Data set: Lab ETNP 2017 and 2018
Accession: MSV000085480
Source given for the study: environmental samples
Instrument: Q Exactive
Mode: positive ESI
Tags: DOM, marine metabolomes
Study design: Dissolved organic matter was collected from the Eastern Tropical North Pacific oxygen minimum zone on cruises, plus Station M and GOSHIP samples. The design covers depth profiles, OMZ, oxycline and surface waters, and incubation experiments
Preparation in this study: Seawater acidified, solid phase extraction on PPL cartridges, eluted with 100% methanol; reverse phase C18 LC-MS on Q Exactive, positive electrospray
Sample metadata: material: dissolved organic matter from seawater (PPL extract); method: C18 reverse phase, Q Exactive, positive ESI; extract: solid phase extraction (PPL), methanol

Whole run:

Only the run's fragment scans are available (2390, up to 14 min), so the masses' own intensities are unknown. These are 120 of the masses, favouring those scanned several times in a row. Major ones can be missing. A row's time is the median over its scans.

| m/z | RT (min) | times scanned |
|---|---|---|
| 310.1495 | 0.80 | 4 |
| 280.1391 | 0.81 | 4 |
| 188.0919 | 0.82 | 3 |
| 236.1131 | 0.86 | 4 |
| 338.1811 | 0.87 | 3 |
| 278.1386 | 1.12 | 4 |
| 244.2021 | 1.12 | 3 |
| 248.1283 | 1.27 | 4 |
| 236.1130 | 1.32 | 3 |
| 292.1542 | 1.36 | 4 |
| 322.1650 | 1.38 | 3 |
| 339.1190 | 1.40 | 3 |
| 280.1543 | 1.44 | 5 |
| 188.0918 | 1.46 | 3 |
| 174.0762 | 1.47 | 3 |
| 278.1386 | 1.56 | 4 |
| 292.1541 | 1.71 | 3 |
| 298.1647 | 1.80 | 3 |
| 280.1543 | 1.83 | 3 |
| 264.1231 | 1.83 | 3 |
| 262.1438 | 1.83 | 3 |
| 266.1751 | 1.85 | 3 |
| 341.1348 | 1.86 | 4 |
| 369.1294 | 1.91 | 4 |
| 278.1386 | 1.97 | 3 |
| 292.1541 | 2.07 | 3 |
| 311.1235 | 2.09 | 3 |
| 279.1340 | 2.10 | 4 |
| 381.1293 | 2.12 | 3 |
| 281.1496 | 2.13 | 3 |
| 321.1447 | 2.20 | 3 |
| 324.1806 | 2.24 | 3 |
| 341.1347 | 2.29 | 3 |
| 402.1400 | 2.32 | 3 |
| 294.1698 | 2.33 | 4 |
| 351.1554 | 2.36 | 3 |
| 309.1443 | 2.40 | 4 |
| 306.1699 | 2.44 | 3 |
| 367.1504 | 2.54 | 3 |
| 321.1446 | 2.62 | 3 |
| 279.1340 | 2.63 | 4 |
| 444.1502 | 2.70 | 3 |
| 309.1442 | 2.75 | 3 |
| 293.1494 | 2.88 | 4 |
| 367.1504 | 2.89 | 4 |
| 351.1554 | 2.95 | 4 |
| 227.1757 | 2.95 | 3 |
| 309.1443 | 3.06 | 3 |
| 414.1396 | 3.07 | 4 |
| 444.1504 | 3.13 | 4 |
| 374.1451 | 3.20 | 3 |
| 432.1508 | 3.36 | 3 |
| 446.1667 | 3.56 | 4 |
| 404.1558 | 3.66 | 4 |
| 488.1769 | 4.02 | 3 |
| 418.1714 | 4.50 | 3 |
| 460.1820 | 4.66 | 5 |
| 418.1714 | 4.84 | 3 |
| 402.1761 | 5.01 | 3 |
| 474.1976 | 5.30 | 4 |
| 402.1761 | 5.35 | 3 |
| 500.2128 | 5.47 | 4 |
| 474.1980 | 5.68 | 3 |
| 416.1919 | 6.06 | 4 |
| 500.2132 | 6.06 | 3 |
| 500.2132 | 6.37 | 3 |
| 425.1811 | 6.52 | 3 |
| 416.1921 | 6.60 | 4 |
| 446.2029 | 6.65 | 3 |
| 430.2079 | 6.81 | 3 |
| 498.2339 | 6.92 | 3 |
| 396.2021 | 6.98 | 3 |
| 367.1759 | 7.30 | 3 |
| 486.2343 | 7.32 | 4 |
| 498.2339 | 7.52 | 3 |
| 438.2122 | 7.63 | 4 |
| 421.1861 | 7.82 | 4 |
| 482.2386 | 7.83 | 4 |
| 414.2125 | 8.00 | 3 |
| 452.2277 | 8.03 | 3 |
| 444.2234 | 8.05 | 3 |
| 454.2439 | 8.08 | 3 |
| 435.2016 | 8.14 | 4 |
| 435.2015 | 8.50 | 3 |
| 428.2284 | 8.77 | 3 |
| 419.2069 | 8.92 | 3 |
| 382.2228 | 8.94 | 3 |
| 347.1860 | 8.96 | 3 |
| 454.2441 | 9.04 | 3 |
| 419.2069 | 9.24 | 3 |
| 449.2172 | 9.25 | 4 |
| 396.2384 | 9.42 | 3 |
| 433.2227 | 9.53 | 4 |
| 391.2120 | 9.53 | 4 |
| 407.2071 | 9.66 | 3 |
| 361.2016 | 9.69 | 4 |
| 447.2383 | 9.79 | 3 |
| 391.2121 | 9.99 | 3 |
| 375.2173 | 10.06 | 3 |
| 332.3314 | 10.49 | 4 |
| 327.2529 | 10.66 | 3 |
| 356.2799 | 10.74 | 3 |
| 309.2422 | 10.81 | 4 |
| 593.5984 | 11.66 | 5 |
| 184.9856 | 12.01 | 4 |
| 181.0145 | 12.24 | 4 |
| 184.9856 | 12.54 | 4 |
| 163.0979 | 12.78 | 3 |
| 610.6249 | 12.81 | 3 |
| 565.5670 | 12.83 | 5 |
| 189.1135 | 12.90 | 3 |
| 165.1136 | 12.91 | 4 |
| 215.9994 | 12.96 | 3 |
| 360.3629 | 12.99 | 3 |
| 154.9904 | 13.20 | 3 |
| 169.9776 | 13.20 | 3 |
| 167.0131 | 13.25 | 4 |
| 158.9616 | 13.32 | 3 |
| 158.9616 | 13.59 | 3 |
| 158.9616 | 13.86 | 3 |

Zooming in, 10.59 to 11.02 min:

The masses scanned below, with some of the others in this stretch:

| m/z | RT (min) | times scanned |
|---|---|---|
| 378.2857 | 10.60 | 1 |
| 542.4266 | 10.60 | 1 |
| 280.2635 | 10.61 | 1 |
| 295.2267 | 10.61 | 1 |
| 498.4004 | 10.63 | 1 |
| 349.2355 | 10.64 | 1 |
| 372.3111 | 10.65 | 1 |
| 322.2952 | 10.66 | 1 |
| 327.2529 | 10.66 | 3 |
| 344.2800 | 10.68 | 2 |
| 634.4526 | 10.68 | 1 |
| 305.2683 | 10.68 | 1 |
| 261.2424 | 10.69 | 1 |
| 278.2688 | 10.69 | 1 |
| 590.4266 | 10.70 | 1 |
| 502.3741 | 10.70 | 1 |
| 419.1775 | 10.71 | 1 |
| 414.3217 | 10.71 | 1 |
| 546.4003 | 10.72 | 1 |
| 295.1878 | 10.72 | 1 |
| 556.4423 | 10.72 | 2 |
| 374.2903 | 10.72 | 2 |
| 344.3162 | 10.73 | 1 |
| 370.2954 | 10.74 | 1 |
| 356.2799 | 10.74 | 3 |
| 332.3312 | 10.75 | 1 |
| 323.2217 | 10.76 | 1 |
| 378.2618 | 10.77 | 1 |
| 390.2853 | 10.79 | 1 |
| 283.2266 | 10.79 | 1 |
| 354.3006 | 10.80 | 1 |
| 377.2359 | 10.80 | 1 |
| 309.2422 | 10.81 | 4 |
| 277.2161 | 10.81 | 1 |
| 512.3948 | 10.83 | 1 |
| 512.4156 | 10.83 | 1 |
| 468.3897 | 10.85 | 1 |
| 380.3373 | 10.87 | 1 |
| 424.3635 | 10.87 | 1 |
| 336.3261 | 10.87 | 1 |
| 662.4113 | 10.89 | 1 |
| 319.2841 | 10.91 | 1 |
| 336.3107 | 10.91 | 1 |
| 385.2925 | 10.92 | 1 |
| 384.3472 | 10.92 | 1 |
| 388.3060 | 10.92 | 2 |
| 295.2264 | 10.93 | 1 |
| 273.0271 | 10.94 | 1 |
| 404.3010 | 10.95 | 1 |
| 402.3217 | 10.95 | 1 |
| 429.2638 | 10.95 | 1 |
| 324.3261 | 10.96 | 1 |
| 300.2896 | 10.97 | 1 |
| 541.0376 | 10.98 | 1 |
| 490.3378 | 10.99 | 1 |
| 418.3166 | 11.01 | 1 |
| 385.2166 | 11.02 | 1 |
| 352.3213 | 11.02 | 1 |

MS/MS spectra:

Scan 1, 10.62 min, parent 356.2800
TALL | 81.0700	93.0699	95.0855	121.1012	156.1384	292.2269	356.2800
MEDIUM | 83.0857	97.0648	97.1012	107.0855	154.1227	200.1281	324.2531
The ion is C20H38NO4+. Confidence 1.00.
Assigned peaks: 81.0700: C6H9+; 83.0857: C6H11+; 93.0699: C7H9+; 95.0855: C7H11+; 97.0648: C6H9O+; 97.1012: C7H13+; 107.0855: C8H11+; 121.1012: C9H13+; 154.1227: C9H16NO+; 156.1384: C9H18NO+; 200.1281: C10H18NO3+; 292.2269: C18H30NO2+; 324.2531: C19H34NO3+ (loss of CH4O); 356.2800: C20H38NO4+ precursor

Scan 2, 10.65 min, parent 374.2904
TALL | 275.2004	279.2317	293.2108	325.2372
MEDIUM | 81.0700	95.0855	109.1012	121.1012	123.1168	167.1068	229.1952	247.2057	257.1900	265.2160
Likely formula C20H36O5 ([M+NH4]+, ion C20H40NO5+). Confidence 0.98.
Assigned peaks: 81.0700: C6H9+; 95.0855: C7H11+; 109.1012: C8H13+; 121.1012: C9H13+; 123.1168: C9H15+; 167.1068: C10H15O2+; 229.1952: C17H25+; 247.2057: C17H27O+; 257.1900: C18H25O+; 265.2160: C17H29O2+; 275.2004: C18H27O2+; 279.2317: C18H31O2+; 293.2108: C18H29O3+; 325.2372: C19H33O4+

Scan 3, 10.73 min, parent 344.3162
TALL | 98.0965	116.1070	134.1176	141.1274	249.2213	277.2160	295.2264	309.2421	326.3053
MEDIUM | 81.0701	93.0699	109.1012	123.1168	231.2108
Likely formula C20H41NO3 ([M+H]+, ion C20H42NO3+). A better scan would help confirm this. Confidence 0.71.
Assigned peaks: 81.0701: C6H9+; 93.0699: C7H9+; 98.0965: C6H12N+; 109.1012: C8H13+; 116.1070: C6H14NO+; 123.1168: C9H15+; 134.1176: C6H16NO2+; 141.1274: C9H17O+; 231.2108: C17H27+; 249.2213: C17H29O+; 326.3053: C20H40NO2+ (loss of H2O)
Structure candidates for C20H41NO3 [M+H]+, most likely first: 0.16 N,N-bis(2-hydroxyethyl)hexadecanamide, CCCCCCCCCCCCCCCC(=O)N(CCO)CCO; 0.03 2-(2-hydroxyethylamino)ethyl hexadecanoate, CCCCCCCCCCCCCCCC(=O)OCCNCCO (in silico); 0.81 not listed

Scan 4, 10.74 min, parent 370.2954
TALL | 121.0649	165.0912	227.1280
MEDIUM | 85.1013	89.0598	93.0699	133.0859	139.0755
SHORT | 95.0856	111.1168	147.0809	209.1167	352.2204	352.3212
Likely formula C21H36O4 ([M+NH4]+, ion C21H40NO4+). Confidence 0.98. Class: Phenol ethers.
Assigned peaks: 85.1013: C6H13+; 93.0699: C7H9+; 95.0856: C7H11+; 111.1168: C8H15+; 121.0649: C8H9O+; 139.0755: C8H11O2+; 147.0809: C10H11O+; 165.0912: C10H13O2+; 227.1280: C12H19O4+
Structure candidates for C21H36O4 [M+NH4]+, most likely first: 0.29 CCCCCCC(C)(C)c1ccc(OCCOCCOCCO)cc1; 0.71 not listed

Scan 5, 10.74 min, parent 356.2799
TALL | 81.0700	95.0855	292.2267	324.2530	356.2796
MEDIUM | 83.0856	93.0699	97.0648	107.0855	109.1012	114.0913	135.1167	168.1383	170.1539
The ion is C20H38NO4+. Confidence 1.00.
Assigned peaks: 81.0700: C6H9+; 83.0856: C6H11+; 93.0699: C7H9+; 95.0855: C7H11+; 97.0648: C6H9O+; 107.0855: C8H11+; 109.1012: C8H13+; 114.0913: C6H12NO+; 135.1167: C10H15+; 168.1383: C10H18NO+; 170.1539: C10H20NO+; 292.2267: C18H30NO2+; 324.2530: C19H34NO3+ (loss of CH4O); 356.2796: C20H38NO4+ precursor

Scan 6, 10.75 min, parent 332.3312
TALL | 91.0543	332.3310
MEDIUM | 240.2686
Benzyl-dimethyl-tetradecylammonium, CCCCCCCCCCCCCC[N+](C)(C)Cc1ccccc1 or a close isomer (C23H42N, [M]+). Confidence 0.97. Class: Benzene and substituted derivatives.
Assigned peaks: 91.0543: C7H7+; 240.2686: C16H34N+ (loss of C7H8); 332.3310: C23H42N+ precursor

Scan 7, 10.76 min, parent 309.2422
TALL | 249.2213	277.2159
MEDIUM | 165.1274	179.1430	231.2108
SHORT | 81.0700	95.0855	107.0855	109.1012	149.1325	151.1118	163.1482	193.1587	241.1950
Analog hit: Methyl jasmonate | CCC=CCC1C(=O)CCC1CC(=O)OC | [M+H]+ | delta +84.0939 | +C6H12. Likely C19H32O3, observed as [M+H]+. The formula is firmer than the structure.
Assigned peaks: 81.0700: C6H9+; 95.0855: C7H11+; 107.0855: C8H11+; 109.1012: C8H13+; 149.1325: C11H17+; 151.1118: C10H15O+; 163.1482: C12H19+; 165.1274: C11H17O+; 179.1430: C12H19O+; 193.1587: C13H21O+; 231.2108: C17H27+ (loss of C2H6O3); 249.2213: C17H29O+ (loss of C2H4O2); 277.2159: C18H29O2+ (loss of CH4O)

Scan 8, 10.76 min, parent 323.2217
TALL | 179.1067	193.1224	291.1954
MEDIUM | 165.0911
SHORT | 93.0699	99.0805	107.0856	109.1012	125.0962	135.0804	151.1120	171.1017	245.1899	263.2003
Likely formula C19H30O4 ([M+H]+, ion C19H31O4+). Confidence 0.95.
Assigned peaks: 93.0699: C7H9+; 99.0805: C6H11O+; 107.0856: C8H11+; 109.1012: C8H13+; 125.0962: C8H13O+; 135.0804: C9H11O+; 151.1120: C10H15O+; 165.0911: C10H13O2+; 171.1017: C9H15O3+; 179.1067: C11H15O2+; 193.1224: C12H17O2+; 245.1899: C17H25O+ (loss of C2H6O3); 263.2003: C17H27O2+ (loss of C2H4O2); 291.1954: C18H27O3+ (loss of CH4O)

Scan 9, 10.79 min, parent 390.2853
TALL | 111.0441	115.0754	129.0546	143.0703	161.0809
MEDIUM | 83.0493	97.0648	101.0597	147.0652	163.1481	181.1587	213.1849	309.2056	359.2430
Likely formula C20H36O6 ([M+NH4]+, ion C20H40NO6+). Confidence 1.00. Class: Fatty Acyls.
Assigned peaks: 83.0493: C5H7O+; 97.0648: C6H9O+; 101.0597: C5H9O2+; 111.0441: C6H7O2+; 115.0754: C6H11O2+; 129.0546: C6H9O3+; 143.0703: C7H11O3+; 147.0652: C6H11O4+; 161.0809: C7H13O4+; 163.1481: C12H19+; 181.1587: C12H21O+; 213.1849: C13H25O2+; 309.2056: C18H29O4+; 359.2430: C19H35O6+ (loss of CH5N)

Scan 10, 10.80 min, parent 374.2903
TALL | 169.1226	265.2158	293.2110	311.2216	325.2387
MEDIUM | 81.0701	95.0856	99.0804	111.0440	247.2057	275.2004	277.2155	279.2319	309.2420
Likely formula C20H36O5 ([M+NH4]+, ion C20H40NO5+). Confidence 0.94.
Assigned peaks: 81.0701: C6H9+; 95.0856: C7H11+; 99.0804: C6H11O+; 111.0440: C6H7O2+; 169.1226: C10H17O2+; 247.2057: C17H27O+; 265.2158: C17H29O2+; 275.2004: C18H27O2+; 277.2155: C18H29O2+; 279.2319: C18H31O2+; 293.2110: C18H29O3+; 309.2420: C19H33O3+; 311.2216: C18H31O4+; 325.2387: C19H33O4+

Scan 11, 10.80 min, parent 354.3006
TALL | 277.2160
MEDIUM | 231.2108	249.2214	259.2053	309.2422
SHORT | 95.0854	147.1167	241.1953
Best ion formula, uncertain: C21H40NO3+. Another ion of the same compound would help confirm this. Confidence 0.78.
Assigned peaks: 147.1167: C11H15+; 241.1953: C18H25+; 249.2214: C17H29O+; 259.2053: C18H27O+; 277.2160: C18H29O2+; 309.2422: C19H33O3+ (loss of C2H7N)

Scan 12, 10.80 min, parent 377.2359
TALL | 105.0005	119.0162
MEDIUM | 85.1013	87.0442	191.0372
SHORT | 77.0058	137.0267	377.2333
Likely formula C19H36O5S ([M+H]+, ion C19H37O5S+). Confidence 0.92. Class: Carboxylic acids and derivatives.
Assigned peaks: 77.0058: C2H5OS+; 85.1013: C6H13+; 87.0442: C4H7O2+; 105.0005: C3H5O2S+; 119.0162: C4H7O2S+; 137.0267: C4H9O3S+; 191.0372: C7H11O4S+; 377.2333: C19H37O5S+ precursor

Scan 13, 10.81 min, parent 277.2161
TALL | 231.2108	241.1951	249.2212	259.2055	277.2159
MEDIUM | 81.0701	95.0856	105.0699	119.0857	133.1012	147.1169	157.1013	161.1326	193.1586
The ion is C18H29O2+. Confidence 1.00.
Assigned peaks: 81.0701: C6H9+; 95.0856: C7H11+; 105.0699: C8H9+; 119.0857: C9H11+; 133.1012: C10H13+; 147.1169: C11H15+; 161.1326: C12H17+; 193.1586: C13H21O+ (loss of C5H8O); 231.2108: C17H27+ (loss of CH2O2); 241.1951: C18H25+ (loss of 2 H2O); 249.2212: C17H29O+ (loss of CO); 259.2055: C18H27O+ (loss of H2O); 277.2159: C18H29O2+ precursor

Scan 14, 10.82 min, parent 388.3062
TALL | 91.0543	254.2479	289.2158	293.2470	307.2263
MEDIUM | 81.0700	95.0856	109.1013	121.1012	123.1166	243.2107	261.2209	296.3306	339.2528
The ion is C21H42NO5+. Confidence 0.99.
Assigned peaks: 81.0700: C6H9+; 91.0543: C7H7+; 95.0856: C7H11+; 109.1013: C8H13+; 121.1012: C9H13+; 123.1166: C9H15+; 243.2107: C18H27+; 254.2479: C16H32NO+; 261.2209: C18H29O+; 289.2158: C19H29O2+; 293.2470: C19H33O2+; 307.2263: C19H31O3+; 339.2528: C20H35O4+

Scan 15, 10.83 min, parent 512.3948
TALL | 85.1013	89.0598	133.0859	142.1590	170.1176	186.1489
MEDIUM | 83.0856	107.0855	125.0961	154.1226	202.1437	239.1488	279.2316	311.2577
The ion is C29H54NO6+. Confidence 0.97.
Assigned peaks: 83.0856: C6H11+; 85.1013: C6H13+; 107.0855: C8H11+; 125.0961: C8H13O+; 142.1590: C9H20N+; 154.1226: C9H16NO+; 170.1176: C9H16NO2+; 186.1489: C10H20NO2+; 202.1437: C10H20NO3+; 239.1488: C10H23O6+; 279.2316: C18H31O2+; 311.2577: C19H35O3+

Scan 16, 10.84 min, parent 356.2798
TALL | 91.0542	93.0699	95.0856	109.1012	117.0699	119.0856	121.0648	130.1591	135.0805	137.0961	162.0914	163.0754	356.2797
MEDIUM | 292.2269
The ion is C20H38NO4+. Confidence 0.97.
Assigned peaks: 91.0542: C7H7+; 93.0699: C7H9+; 95.0856: C7H11+; 109.1012: C8H13+; 117.0699: C9H9+; 119.0856: C9H11+; 121.0648: C8H9O+; 130.1591: C8H20N+; 135.0805: C9H11O+; 137.0961: C9H13O+; 162.0914: C10H12NO+; 163.0754: C10H11O2+; 292.2269: C18H30NO2+; 356.2797: C20H38NO4+ precursor

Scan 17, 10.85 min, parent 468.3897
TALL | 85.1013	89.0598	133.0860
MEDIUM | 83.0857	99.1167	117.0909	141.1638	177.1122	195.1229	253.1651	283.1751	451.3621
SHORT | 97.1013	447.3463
Likely formula C24H50O7 ([M+NH4]+, ion C24H54NO7+). Confidence 0.99. Class: Organooxygen compounds.
Assigned peaks: 83.0857: C6H11+; 85.1013: C6H13+; 97.1013: C7H13+; 99.1167: C7H15+; 117.0909: C6H13O2+; 141.1638: C10H21+; 195.1229: C8H19O5+; 253.1651: C11H25O6+; 283.1751: C12H27O7+; 451.3621: C24H51O7+ (loss of NH3)
Structure candidates for C24H50O7 [M+NH4]+, most likely first: 0.15 CCCCCCCCCCOCC(C)OCC(C)OCCOCCOCCOCCO (in silico); 0.85 not listed

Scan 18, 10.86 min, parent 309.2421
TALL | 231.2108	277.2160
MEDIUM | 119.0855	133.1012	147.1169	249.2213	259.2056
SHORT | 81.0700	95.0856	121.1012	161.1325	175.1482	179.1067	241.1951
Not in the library, but it fragments like Methyl jasmonate (CCC=CCC1C(=O)CCC1CC(=O)OC) offset by +84.0939 = +C6H12. So [M+H]+ of C19H32O3. Treat the relationship as a lead only.
Assigned peaks: 81.0700: C6H9+; 95.0856: C7H11+; 119.0855: C9H11+; 121.1012: C9H13+; 133.1012: C10H13+; 147.1169: C11H15+; 161.1325: C12H17+; 175.1482: C13H19+; 231.2108: C17H27+ (loss of C2H6O3); 249.2213: C17H29O+ (loss of C2H4O2); 259.2056: C18H27O+; 277.2160: C18H29O2+ (loss of CH4O)

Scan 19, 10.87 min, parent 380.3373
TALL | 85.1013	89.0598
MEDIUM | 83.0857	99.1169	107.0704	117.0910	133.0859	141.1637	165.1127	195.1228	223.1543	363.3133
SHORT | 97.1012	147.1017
Likely formula C20H42O5 ([M+NH4]+, ion C20H46NO5+). Confidence 0.98. Class: Organooxygen compounds.
Assigned peaks: 83.0857: C6H11+; 85.1013: C6H13+; 97.1012: C7H13+; 99.1169: C7H15+; 107.0704: C4H11O3+; 117.0910: C6H13O2+; 141.1637: C10H21+; 147.1017: C7H15O3+; 165.1127: C7H17O4+; 195.1228: C8H19O5+; 223.1543: C10H23O5+

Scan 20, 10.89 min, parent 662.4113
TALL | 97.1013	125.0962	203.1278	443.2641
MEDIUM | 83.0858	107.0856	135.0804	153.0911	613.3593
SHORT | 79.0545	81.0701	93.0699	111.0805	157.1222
Likely formula C33H56O12 ([M+NH4]+, ion C33H60NO12+). Confidence 1.00.
Assigned peaks: 79.0545: C6H7+; 81.0701: C6H9+; 83.0858: C6H11+; 93.0699: C7H9+; 97.1013: C7H13+; 107.0856: C8H11+; 111.0805: C7H11O+; 125.0962: C8H13O+; 135.0804: C9H11O+; 153.0911: C9H13O2+; 157.1222: C9H17O2+; 203.1278: C10H19O4+; 443.2641: C23H39O8+; 613.3593: C32H53O11+
Structure candidates for C33H56O12 [M+NH4]+, most likely first: 0.17 COC(=O)CCCCCCCC(=O)OCC(COC(=O)CCCCCCCC(=O)OC)OC(=O)CCCCCCCC(=O)OC (in silico); 0.83 not listed

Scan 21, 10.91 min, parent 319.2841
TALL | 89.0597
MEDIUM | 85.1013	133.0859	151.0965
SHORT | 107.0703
Tentative: Triethylene Glycol Monododecyl Ether (C18H38O4, [M+H]+), CCCCCCCCCCCCOCCOCCOCCO, or a close isomer. Branching and double-bond position are not determined by this spectrum.
Assigned peaks: 85.1013: C6H13+; 107.0703: C4H11O3+; 151.0965: C6H15O4+

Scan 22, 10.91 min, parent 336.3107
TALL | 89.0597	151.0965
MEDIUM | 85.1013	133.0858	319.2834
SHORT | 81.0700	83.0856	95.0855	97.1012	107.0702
Appears at about the same time as scan 21, and together they fit one molecule, C18H38O4, as [M+H]+ there and [M+NH4]+ here. Likely Triethylene Glycol Monododecyl Ether, CCCCCCCCCCCCOCCOCCOCCO or a close isomer (C18H38O4, [M+NH4]+). Confidence 0.72. Class: Organooxygen compounds.
Assigned peaks: 85.1013: C6H13+; 97.1012: C7H13+; 107.0702: C4H11O3+; 151.0965: C6H15O4+; 319.2834: C18H39O4+ (loss of NH3)

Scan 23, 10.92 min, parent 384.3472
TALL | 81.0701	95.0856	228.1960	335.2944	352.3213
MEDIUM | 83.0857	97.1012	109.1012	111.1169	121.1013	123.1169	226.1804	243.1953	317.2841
Likely formula C23H45NO3 ([M+H]+, ion C23H46NO3+). Confidence 0.75.
Assigned peaks: 81.0701: C6H9+; 83.0857: C6H11+; 95.0856: C7H11+; 97.1012: C7H13+; 109.1012: C8H13+; 111.1169: C8H15+; 121.1013: C9H13+; 123.1169: C9H15+; 226.1804: C13H24NO2+; 228.1960: C13H26NO2+; 243.1953: C14H27O3+; 317.2841: C22H37O+; 335.2944: C22H39O2+; 352.3213: C22H42NO2+ (loss of CH4O)

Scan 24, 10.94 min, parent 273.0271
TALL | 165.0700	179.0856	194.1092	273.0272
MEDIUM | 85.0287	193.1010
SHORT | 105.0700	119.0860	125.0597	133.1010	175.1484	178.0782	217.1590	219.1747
Best ion formula, uncertain: C15H14Br+. Confidence 0.90.
Assigned peaks: 105.0700: C8H9+; 165.0700: C13H9+; 179.0856: C14H11+ (loss of CH3Br); 193.1010: C15H13+ (loss of HBr); 194.1092: C15H14+•; 273.0272: C15H14Br+ precursor

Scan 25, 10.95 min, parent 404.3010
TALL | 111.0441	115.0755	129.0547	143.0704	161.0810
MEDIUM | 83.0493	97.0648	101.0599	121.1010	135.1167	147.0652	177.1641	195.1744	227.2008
Likely formula C21H38O6 ([M+NH4]+, ion C21H42NO6+). Confidence 1.00.
Assigned peaks: 83.0493: C5H7O+; 97.0648: C6H9O+; 101.0599: C5H9O2+; 111.0441: C6H7O2+; 115.0755: C6H11O2+; 121.1010: C9H13+; 129.0547: C6H9O3+; 135.1167: C10H15+; 143.0704: C7H11O3+; 147.0652: C6H11O4+; 161.0810: C7H13O4+; 177.1641: C13H21+; 195.1744: C13H23O+; 227.2008: C14H27O2+

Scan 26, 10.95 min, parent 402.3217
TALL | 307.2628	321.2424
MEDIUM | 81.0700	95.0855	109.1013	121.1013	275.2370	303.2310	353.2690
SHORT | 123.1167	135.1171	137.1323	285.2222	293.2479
Likely formula C22H40O5 ([M+NH4]+, ion C22H44NO5+). Confidence 0.98.
Assigned peaks: 81.0700: C6H9+; 95.0855: C7H11+; 109.1013: C8H13+; 121.1013: C9H13+; 123.1167: C9H15+; 135.1171: C10H15+; 137.1323: C10H17+; 275.2370: C19H31O+; 285.2222: C20H29O+; 293.2479: C19H33O2+; 303.2310: C20H31O2+; 307.2628: C20H35O2+; 321.2424: C20H33O3+; 353.2690: C21H37O4+

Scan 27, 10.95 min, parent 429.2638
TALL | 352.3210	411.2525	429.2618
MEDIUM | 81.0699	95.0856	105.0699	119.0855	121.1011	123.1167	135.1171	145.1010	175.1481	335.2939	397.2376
The ion is C26H37O5+. Confidence 0.97.
Assigned peaks: 81.0699: C6H9+; 95.0856: C7H11+; 105.0699: C8H9+; 119.0855: C9H11+; 121.1011: C9H13+; 123.1167: C9H15+; 135.1171: C10H15+; 145.1010: C11H13+; 175.1481: C13H19+; 397.2376: C25H33O4+ (loss of CH4O); 411.2525: C26H35O4+ (loss of H2O); 429.2618: C26H37O5+ precursor

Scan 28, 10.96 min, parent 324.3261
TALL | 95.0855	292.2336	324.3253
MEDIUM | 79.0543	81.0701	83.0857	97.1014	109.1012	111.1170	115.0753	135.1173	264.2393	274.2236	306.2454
Best ion formula, uncertain: C21H42NO+.

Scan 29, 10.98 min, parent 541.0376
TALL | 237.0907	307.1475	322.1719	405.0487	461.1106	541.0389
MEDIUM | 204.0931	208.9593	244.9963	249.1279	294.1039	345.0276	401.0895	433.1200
Likely formula C27H26Br2O2 ([M+H]+, ion C27H27Br2O2+). Confidence 0.94.
Assigned peaks: 208.9593: C9H6BrO+; 237.0907: C16H13O2+; 244.9963: C13H10Br+; 249.1279: C18H17O+; 345.0276: C21H14Br+; 401.0895: C25H22Br+; 405.0487: C23H18BrO2+; 461.1106: C27H26BrO2+ (loss of HBr); 541.0389: C27H27Br2O2+ precursor

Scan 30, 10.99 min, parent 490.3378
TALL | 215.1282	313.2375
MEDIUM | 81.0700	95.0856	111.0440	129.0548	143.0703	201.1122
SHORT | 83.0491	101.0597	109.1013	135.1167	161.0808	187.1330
Likely formula C25H44O8 ([M+NH4]+, ion C25H48NO8+). Confidence 0.96.
Assigned peaks: 81.0700: C6H9+; 83.0491: C5H7O+; 95.0856: C7H11+; 101.0597: C5H9O2+; 109.1013: C8H13+; 111.0440: C6H7O2+; 129.0548: C6H9O3+; 135.1167: C10H15+; 143.0703: C7H11O3+; 161.0808: C7H13O4+; 187.1330: C10H19O3+; 201.1122: C10H17O4+; 215.1282: C11H19O4+; 313.2375: C18H33O4+

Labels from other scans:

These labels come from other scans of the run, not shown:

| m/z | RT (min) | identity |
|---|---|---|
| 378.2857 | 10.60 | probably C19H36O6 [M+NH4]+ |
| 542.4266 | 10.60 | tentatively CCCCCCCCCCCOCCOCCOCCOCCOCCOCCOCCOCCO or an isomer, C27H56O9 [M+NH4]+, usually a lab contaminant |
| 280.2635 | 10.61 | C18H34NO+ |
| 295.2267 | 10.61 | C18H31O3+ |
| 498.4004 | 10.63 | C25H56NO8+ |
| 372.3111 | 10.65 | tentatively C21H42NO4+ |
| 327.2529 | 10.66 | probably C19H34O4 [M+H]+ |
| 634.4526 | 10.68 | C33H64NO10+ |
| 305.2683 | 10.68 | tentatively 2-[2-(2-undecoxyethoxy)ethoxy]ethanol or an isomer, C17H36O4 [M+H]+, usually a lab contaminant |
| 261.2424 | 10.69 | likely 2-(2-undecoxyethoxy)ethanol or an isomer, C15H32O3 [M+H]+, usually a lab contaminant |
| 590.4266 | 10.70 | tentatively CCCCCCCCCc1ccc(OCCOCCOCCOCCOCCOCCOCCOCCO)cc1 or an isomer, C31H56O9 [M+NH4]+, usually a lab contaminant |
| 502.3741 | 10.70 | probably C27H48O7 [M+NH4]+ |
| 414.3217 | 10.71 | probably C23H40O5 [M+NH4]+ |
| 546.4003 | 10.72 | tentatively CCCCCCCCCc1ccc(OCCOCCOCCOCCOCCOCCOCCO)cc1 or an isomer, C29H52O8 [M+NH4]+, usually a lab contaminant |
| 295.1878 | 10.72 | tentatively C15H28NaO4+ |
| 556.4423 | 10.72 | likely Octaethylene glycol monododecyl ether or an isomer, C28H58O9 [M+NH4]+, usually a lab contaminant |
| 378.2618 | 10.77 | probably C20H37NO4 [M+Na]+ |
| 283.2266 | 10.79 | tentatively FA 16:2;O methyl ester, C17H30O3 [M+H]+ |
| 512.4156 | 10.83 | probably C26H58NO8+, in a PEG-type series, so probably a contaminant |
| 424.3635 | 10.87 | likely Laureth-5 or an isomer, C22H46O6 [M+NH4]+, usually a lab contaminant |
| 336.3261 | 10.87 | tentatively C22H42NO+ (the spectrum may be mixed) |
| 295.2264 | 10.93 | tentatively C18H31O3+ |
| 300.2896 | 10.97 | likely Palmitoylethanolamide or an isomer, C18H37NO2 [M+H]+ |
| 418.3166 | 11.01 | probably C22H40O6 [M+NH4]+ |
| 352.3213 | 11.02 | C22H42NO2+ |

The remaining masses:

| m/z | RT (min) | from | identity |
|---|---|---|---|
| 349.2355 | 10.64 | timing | probably [M+Na]+ of the molecule that gives 327.2529 (C19H34O4) |
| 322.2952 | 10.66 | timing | probably [M+NH4]+ of the molecule that gives 305.2683 (tentatively 2-[2-(2-undecoxyethoxy)ethoxy]ethanol or an isomer), usually a lab contaminant |
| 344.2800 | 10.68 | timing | probably [M+NH4]+ of the molecule that gives 327.2529 (C19H34O4) |
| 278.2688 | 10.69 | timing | probably [M+NH4]+ of the molecule that gives 261.2424 (likely 2-(2-undecoxyethoxy)ethanol or an isomer), usually a lab contaminant |
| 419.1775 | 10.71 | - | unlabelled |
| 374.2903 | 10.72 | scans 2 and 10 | probably C20H36O5 [M+NH4]+ |
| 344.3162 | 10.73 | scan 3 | probably C20H41NO3 [M+H]+ |
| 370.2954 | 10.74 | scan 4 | probably C21H36O4 [M+NH4]+ |
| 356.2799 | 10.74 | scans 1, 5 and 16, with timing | probably [M+H]+ of the molecule that gives 378.2618 (C20H37NO4) |
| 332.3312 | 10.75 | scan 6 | Benzyl-dimethyl-tetradecylammonium or an isomer, C23H42N [M]+, usually a lab contaminant |
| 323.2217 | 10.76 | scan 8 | probably C19H30O4 [M+H]+ |
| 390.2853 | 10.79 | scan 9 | probably C20H36O6 [M+NH4]+ |
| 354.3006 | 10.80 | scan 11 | tentatively C21H40NO3+ |
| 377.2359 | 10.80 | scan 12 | probably C19H36O5S [M+H]+ |
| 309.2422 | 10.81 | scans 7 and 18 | probably C19H32O3 [M+H]+ |
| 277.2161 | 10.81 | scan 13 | C18H29O2+ |
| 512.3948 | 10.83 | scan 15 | C29H54NO6+ |
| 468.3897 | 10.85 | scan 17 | probably C24H50O7 [M+NH4]+, in a PEG-type series, so probably a contaminant |
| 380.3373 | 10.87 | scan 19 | probably C20H42O5 [M+NH4]+, in a PEG-type series, so probably a contaminant |
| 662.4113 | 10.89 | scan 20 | probably C33H56O12 [M+NH4]+ |
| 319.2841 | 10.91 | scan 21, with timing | probably [M+H]+ of the molecule that gives 336.3107 (likely Triethylene Glycol Monododecyl Ether or an isomer), usually a lab contaminant |
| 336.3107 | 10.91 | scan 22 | likely Triethylene Glycol Monododecyl Ether or an isomer, C18H38O4 [M+NH4]+, usually a lab contaminant |
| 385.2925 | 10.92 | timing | probably [M+Na]+ of the molecule that gives 380.3373 (C20H42O5), in a PEG-type series, so probably a contaminant |
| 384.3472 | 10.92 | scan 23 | probably C23H45NO3 [M+H]+ |
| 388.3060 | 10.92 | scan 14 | C21H42NO5+ |
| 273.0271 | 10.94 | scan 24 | tentatively C15H14Br+ |
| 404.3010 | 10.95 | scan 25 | probably C21H38O6 [M+NH4]+ |
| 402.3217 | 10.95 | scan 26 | probably C22H40O5 [M+NH4]+ |
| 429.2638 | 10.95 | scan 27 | C26H37O5+ |
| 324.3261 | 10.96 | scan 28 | tentatively C21H42NO+ |
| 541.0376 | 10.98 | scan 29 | probably C27H26Br2O2 [M+H]+ |
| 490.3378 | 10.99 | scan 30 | probably C25H44O8 [M+NH4]+ |
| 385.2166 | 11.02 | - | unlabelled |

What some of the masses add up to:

- At 10.66 min, 3 masses probably come from one molecule, C19H34O4: 327.2529 [M+H]+, 349.2355 [M+Na]+ and 344.2800 [M+NH4]+.
- At 10.68 min, 2 masses probably come from one molecule, tentatively 2-[2-(2-undecoxyethoxy)ethoxy]ethanol or an isomer (C17H36O4), usually a lab contaminant: 305.2683 [M+H]+ and 322.2952 [M+NH4]+.
- At 10.69 min, 2 masses probably come from one molecule, likely 2-(2-undecoxyethoxy)ethanol or an isomer (C15H32O3), usually a lab contaminant: 261.2424 [M+H]+ and 278.2688 [M+NH4]+.
- At 10.77 min, 2 masses probably come from one molecule, C20H37NO4: 378.2618 [M+Na]+ and 356.2799 [M+H]+.
- At 10.87 min, 2 masses probably come from one molecule, C20H42O5, in a PEG-type series, so probably a contaminant: 380.3373 [M+NH4]+ and 385.2925 [M+Na]+.
- At 10.91 min, 2 masses probably come from one molecule, likely Triethylene Glycol Monododecyl Ether or an isomer (C18H38O4), usually a lab contaminant: 336.3107 [M+NH4]+ and 319.2841 [M+H]+.